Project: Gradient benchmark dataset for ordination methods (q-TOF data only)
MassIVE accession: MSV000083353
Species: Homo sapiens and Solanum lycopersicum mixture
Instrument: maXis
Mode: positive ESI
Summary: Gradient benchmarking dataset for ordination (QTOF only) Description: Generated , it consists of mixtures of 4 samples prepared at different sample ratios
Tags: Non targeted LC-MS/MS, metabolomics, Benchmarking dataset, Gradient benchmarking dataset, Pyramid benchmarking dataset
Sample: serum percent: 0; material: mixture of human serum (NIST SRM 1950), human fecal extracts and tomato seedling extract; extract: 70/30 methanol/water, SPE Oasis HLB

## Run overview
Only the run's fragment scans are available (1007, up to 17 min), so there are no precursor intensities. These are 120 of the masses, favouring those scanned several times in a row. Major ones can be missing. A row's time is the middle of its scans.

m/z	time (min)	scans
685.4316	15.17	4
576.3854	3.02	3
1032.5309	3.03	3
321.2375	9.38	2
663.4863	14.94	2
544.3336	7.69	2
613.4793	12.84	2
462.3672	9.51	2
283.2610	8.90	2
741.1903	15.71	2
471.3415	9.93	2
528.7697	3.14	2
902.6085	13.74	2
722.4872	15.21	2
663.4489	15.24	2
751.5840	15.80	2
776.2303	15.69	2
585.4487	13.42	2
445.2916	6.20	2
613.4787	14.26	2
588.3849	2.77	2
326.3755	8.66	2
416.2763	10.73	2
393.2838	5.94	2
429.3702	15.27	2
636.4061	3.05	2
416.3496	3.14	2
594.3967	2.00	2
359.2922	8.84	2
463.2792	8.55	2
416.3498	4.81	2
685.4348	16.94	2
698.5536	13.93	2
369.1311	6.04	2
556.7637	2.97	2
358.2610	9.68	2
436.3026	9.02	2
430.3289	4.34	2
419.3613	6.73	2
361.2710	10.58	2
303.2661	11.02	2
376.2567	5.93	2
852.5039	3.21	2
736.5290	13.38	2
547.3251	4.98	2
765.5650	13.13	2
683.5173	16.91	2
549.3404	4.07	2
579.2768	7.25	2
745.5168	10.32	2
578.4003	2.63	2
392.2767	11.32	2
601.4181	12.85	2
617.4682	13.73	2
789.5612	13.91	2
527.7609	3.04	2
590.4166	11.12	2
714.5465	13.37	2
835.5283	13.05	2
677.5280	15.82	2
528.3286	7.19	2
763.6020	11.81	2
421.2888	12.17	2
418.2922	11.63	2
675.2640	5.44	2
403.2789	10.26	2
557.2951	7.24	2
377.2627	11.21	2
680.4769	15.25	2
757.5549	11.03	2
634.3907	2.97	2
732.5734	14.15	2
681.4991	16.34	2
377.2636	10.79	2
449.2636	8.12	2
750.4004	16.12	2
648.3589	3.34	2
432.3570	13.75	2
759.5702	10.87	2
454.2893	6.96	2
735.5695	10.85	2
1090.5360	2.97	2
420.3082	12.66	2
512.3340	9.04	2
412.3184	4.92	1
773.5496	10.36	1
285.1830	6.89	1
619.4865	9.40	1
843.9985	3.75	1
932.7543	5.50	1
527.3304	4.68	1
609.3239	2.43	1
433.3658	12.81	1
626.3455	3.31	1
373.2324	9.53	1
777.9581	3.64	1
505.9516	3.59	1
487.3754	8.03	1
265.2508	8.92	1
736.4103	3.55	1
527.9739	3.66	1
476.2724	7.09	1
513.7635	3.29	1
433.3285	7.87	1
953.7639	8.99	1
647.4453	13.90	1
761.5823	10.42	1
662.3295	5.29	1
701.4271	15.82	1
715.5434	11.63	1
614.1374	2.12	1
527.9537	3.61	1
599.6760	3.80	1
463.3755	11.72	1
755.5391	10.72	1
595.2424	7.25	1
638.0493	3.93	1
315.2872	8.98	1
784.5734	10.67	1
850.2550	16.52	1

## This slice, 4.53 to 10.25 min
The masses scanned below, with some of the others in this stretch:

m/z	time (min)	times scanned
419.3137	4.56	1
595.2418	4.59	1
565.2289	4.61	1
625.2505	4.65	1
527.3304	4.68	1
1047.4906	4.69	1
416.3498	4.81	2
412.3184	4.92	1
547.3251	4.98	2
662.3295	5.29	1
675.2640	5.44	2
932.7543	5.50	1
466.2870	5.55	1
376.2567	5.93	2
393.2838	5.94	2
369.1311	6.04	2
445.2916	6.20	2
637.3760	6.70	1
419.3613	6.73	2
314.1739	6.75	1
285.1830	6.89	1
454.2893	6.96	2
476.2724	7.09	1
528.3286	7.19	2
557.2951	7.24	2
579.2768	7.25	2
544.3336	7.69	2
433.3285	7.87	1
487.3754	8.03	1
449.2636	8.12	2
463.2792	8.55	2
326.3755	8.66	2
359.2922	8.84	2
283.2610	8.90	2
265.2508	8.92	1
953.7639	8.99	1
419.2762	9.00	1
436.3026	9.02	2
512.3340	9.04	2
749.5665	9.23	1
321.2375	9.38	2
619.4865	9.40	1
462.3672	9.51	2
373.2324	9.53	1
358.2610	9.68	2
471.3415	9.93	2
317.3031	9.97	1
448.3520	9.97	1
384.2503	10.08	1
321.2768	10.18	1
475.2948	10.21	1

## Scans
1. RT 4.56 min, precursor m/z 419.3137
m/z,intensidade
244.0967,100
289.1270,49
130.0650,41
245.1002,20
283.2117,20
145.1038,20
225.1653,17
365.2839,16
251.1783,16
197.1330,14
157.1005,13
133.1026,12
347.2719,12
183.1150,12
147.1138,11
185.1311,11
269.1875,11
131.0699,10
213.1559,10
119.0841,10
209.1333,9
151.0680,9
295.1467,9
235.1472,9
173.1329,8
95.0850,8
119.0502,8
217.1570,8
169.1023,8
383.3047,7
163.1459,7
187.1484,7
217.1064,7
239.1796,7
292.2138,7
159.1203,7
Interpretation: Tentative composition C26H43O4+. A better scan would help confirm this. Some main peaks are unassigned, so the spectrum may be mixed.

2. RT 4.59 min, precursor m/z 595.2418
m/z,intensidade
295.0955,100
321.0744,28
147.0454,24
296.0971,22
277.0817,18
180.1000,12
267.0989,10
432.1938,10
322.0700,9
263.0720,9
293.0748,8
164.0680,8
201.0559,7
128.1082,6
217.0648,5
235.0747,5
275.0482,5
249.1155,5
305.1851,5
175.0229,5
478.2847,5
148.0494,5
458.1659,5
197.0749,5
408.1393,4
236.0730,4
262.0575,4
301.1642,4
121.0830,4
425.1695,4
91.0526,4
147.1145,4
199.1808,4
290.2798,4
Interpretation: Tentative composition C35H35N2O7+. A better scan would help confirm this.
Structure candidates for C35H34N2O7 [M+H]+, most likely first: COc1cc(C2Oc3ccc(C=CC(=O)NCCc4ccc(O)cc4)cc3C2C(=O)NCCc2ccc(O)cc2)ccc1O 19%; not listed 81%
Peaks: 432.1938 C30H26NO2+; 322.0700 C18H12NO5+; 321.0744 C19H13O5+; 305.1851 C17H25N2O3+; 301.1642 C15H25O6+; 295.0955 C18H15O4+; 277.0817 C13H13N2O5+; 235.0747 C16H11O2+; 217.0648 C16H9O+; 175.0229 C6H7O6+

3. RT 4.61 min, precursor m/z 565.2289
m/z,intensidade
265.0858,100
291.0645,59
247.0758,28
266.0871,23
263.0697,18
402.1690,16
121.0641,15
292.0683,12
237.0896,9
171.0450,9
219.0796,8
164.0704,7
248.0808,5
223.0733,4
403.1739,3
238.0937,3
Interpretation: [M+H]+ of C34H32N2O6; a weak lead is O=C(C=Cc1ccc2c(c1)C(C(=O)NCCc1ccc(O)cc1)C(c1ccc(O)cc1)O2)NCCc1ccc(O)cc1 or something close to it. Class: 2-arylbenzofuran flavonoids.
Structure candidates for C34H32N2O6 [M+H]+, most likely first: O=C(C=Cc1ccc2c(c1)C(C(=O)NCCc1ccc(O)cc1)C(c1ccc(O)cc1)O2)NCCc1ccc(O)cc1 49%; not listed 51%
Peaks: 402.1690 C25H24NO4+; 291.0645 C18H11O4+; 265.0858 C17H13O3+; 263.0697 C17H11O3+; 237.0896 C16H13O2+; 219.0796 C16H11O+; 164.0704 C9H10NO2+; 121.0641 C8H9O+

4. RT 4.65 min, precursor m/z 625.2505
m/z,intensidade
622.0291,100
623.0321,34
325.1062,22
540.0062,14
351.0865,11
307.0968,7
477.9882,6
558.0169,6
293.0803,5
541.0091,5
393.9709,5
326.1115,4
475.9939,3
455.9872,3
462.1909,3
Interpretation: Composition C36H37N2O8+; not identified further. Some main peaks are unassigned, so the spectrum may be mixed.

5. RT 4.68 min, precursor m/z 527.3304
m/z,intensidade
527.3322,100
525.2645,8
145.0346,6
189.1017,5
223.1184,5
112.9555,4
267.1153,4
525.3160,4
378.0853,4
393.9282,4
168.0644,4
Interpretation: Tentative composition C30H48NaO6+. A better scan would help confirm this.

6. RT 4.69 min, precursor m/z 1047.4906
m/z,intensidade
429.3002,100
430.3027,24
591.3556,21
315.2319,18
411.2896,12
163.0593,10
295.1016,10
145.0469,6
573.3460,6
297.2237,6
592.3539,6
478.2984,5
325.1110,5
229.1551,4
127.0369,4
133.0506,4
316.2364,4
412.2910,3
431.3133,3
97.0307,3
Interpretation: Likely formula C50H78O23 ([M+H]+, ion C50H79O23+). Class: Steroids and steroid derivatives.
Peaks: 591.3556 C26H55O14+; 429.3002 C27H41O4+; 411.2896 C27H39O3+; 325.1110 C12H21O10+; 315.2319 C21H31O2+; 295.1016 C11H19O9+; 163.0593 C6H11O5+

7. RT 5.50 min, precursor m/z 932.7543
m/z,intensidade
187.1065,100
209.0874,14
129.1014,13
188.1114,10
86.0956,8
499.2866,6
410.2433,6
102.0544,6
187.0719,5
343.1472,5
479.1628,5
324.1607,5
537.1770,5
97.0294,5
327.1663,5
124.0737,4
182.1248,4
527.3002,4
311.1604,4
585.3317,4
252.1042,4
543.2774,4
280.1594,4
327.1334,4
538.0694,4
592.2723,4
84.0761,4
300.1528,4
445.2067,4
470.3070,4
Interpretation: By mass alone: 102.0544 C4H8NO2+, 86.0956 C5H12N+. Formula: undetermined. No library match.

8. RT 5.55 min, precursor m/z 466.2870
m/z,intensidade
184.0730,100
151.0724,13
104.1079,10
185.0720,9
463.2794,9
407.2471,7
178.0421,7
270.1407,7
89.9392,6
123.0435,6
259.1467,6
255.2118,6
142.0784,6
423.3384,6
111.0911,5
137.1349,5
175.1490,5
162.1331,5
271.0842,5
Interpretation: By mass alone: 123.0435 C7H7O2+, 111.0911 C6H11N2+. Formula: undetermined. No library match.

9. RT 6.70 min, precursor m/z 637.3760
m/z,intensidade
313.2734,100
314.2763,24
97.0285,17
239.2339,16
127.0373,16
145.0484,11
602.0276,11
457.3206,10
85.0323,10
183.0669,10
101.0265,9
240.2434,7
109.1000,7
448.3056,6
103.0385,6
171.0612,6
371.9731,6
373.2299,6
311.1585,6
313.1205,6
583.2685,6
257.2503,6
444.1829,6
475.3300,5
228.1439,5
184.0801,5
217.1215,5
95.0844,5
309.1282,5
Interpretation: Composition C31H57O13+; not identified further. A better scan would help confirm this.
Peaks: 313.2734 C19H37O3+; 313.1205 C22H17O2+; 217.1215 C14H17O2+; 145.0484 C6H9O4+; 109.1000 C8H13+; 103.0385 C4H7O3+; 97.0285 C5H5O2+; 95.0844 C7H11+

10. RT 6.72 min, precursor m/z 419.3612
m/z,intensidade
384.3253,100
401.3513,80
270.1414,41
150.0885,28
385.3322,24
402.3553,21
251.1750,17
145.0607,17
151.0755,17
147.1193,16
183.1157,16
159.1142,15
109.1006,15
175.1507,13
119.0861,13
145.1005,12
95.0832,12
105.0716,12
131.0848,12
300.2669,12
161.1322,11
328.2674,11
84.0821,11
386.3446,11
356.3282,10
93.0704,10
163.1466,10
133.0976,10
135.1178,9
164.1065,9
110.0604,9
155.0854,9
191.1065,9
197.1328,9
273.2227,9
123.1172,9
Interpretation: Tentative composition C26H47N2O2+. A better scan would help confirm this.
Peaks: 401.3513 C26H45N2O+ (H2O lost); 385.3322 C26H43NO+•; 384.3253 C26H42NO+ (H2O + NH3 lost); 300.2669 C21H34N+; 251.1750 C14H23N2O2+; 197.1328 C15H17+; 191.1065 C12H15O2+; 183.1157 C14H15+; 164.1065 C10H14NO+; 161.1322 C12H17+; 155.0854 C12H11+; 151.0755 C9H11O2+; 145.1005 C11H13+; 133.0976 C5H13N2O2+; 131.0848 C10H11+; 123.1172 C9H15+; 119.0861 C9H11+; 110.0604 C6H8NO+; 109.1006 C8H13+; 93.0704 C7H9+

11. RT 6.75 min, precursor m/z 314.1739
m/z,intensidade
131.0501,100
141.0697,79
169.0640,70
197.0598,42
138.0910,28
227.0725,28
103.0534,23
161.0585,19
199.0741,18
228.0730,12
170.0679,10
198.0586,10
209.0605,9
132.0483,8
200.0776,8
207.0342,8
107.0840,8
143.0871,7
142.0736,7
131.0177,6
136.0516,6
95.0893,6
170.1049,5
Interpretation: Tentative composition C19H24NO3+. A better scan would help confirm this.
Peaks: 199.0741 C13H11O2+; 197.0598 C13H9O2+; 169.0640 C12H9O+; 161.0585 C10H9O2+; 141.0697 C11H9+; 138.0910 C8H12NO+; 103.0534 C8H7+

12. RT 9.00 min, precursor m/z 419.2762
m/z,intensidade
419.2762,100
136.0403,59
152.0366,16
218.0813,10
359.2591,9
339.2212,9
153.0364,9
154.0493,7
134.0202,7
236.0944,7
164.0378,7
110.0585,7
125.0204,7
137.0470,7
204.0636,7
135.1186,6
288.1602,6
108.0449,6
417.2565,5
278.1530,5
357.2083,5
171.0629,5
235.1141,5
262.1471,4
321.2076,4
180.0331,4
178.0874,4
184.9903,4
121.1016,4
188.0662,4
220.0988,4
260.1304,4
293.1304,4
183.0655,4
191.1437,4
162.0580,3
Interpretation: Tentative composition C25H39O5+. This ion alone may not settle the call.

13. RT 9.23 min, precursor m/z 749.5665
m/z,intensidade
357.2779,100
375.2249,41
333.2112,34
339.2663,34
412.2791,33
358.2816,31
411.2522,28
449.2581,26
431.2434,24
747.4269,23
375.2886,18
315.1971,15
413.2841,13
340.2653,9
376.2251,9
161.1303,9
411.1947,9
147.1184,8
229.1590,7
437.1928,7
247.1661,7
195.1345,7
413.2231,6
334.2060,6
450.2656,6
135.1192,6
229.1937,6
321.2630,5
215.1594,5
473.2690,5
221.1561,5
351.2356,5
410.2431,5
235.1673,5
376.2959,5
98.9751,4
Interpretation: Tentative composition C48H77O6+.

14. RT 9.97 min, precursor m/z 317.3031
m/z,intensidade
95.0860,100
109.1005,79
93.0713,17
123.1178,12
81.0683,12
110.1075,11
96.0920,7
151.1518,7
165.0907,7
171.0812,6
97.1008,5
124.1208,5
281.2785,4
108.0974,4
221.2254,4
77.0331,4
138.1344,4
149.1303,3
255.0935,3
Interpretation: Tentative composition C19H41O3+. This ion alone may not settle the call.
Peaks: 109.1005 C8H13+; 97.1008 C7H13+; 95.0860 C7H11+

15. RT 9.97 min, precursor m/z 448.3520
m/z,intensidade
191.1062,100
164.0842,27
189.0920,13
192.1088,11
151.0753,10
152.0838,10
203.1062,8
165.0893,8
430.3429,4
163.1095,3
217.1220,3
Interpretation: By mass alone: 151.0753 C9H11O2+. Formula candidates: C24H51NO4P+ 0.29. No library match.

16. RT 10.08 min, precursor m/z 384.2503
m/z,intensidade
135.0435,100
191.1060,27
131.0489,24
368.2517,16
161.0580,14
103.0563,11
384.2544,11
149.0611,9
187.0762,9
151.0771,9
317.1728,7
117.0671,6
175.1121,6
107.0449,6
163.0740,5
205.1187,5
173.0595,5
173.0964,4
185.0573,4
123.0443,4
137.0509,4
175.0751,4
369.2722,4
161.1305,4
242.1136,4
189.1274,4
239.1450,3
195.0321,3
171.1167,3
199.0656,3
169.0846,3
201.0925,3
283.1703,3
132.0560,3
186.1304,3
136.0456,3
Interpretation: Composition C24H34NO3+; not identified further. Class: Benzodioxoles. A better scan would help confirm this.
Peaks: 191.1060 C12H15O2+; 175.1121 C12H15O+; 175.0751 C11H11O2+; 173.0964 C12H13O+; 173.0595 C11H9O2+; 163.0740 C10H11O2+; 135.0435 C8H7O2+; 131.0489 C9H7O+; 123.0443 C7H7O2+

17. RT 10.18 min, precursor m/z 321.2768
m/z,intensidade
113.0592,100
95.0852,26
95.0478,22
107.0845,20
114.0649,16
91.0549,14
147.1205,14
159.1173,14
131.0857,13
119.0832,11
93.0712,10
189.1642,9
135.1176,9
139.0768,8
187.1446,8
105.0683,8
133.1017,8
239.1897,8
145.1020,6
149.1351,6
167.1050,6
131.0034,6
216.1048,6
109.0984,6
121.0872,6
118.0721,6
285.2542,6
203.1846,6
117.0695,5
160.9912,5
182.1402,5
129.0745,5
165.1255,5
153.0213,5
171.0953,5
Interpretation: Tentative composition C21H37O2+. A better scan would help confirm this.
Structure candidates for C21H36O2 [M+H]+, most likely first: pregnanediol, CC(O)C1CCC2C3CCC4CC(O)CCC4(C)C3CCC12C 23%; bolasterone m, CC1CC2CC(O)CCC2(C)C2CCC3(C)C(CCC3(C)O)C12 3%; not listed 74%
Peaks: 189.1642 C14H21+; 159.1173 C12H15+; 133.1017 C10H13+; 131.0857 C10H11+; 117.0695 C9H9+; 113.0592 C6H9O2+; 107.0845 C8H11+; 95.0852 C7H11+; 91.0549 C7H7+

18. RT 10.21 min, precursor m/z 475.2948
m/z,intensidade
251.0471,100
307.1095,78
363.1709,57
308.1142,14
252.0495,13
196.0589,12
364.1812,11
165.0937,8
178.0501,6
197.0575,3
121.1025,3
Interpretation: Likely formula C28H43O4P ([M+H]+, ion C28H44O4P+).

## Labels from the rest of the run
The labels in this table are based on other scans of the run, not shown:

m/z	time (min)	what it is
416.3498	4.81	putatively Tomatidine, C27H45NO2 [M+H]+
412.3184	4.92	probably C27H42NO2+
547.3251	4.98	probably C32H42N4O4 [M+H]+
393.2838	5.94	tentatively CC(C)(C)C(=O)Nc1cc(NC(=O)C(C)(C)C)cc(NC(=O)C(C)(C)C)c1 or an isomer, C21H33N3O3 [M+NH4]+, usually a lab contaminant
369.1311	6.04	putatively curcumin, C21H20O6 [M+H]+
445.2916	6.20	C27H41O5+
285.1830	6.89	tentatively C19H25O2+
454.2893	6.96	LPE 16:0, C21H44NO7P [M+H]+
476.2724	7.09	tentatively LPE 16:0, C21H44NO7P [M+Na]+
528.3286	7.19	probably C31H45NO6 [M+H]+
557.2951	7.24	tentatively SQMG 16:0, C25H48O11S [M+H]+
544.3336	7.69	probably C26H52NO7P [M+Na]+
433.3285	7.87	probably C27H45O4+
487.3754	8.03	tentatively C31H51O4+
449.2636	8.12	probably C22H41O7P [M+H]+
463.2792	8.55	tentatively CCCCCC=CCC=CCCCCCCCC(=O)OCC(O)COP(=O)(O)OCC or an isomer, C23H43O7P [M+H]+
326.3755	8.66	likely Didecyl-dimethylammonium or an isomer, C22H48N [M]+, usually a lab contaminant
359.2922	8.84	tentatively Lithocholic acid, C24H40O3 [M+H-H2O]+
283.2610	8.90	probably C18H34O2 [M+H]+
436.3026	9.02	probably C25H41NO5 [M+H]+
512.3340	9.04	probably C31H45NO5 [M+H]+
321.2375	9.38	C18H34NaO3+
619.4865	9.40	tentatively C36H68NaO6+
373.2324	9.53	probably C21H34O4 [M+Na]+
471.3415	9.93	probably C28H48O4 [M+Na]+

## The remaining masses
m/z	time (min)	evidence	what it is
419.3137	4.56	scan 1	tentatively C26H43O4+ (the spectrum may be mixed)
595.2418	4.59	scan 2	tentatively C35H35N2O7+
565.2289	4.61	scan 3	tentatively O=C(C=Cc1ccc2c(c1)C(C(=O)NCCc1ccc(O)cc1)C(c1ccc(O)cc1)O2)NCCc1ccc(O)cc1 or an isomer, C34H32N2O6 [M+H]+
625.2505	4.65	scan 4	probably C36H37N2O8+ (the spectrum may be mixed)
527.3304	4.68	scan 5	tentatively C30H48NaO6+
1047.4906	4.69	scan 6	probably C50H78O23 [M+H]+
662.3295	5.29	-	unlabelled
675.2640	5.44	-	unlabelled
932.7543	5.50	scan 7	unlabelled
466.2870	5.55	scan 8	unlabelled
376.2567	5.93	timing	probably [M+H]+ of the molecule that gives 393.2838 (C21H33N3O3), usually a lab contaminant
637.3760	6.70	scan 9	probably C31H57O13+
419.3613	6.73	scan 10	tentatively C26H47N2O2+
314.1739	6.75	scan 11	tentatively C19H24NO3+
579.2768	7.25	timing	probably [M+Na]+ of the molecule that gives 557.2951 (tentatively SQMG 16:0)
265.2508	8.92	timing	probably [M+H-H2O]+ of the molecule that gives 283.2610 (C18H34O2)
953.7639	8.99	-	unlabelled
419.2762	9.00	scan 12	tentatively C25H39O5+
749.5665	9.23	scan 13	tentatively C48H77O6+
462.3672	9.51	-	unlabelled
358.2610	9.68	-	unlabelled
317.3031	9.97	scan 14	tentatively C19H41O3+
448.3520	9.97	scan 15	unlabelled
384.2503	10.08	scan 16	probably C24H34NO3+
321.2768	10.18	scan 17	tentatively C21H37O2+
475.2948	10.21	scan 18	probably C28H43O4P [M+H]+

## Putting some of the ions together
- At 5.94 min, 2 masses probably come from one molecule, tentatively CC(C)(C)C(=O)Nc1cc(NC(=O)C(C)(C)C)cc(NC(=O)C(C)(C)C)c1 or an isomer (C21H33N3O3), usually a lab contaminant: 393.2838 [M+NH4]+ and 376.2567 [M+H]+.
- At 7.24 min, 2 masses probably come from one molecule, tentatively SQMG 16:0 (C25H48O11S): 557.2951 [M+H]+ and 579.2768 [M+Na]+.
- At 8.90 min, 2 masses probably come from one molecule, C18H34O2: 283.2610 [M+H]+ and 265.2508 [M+H-H2O]+.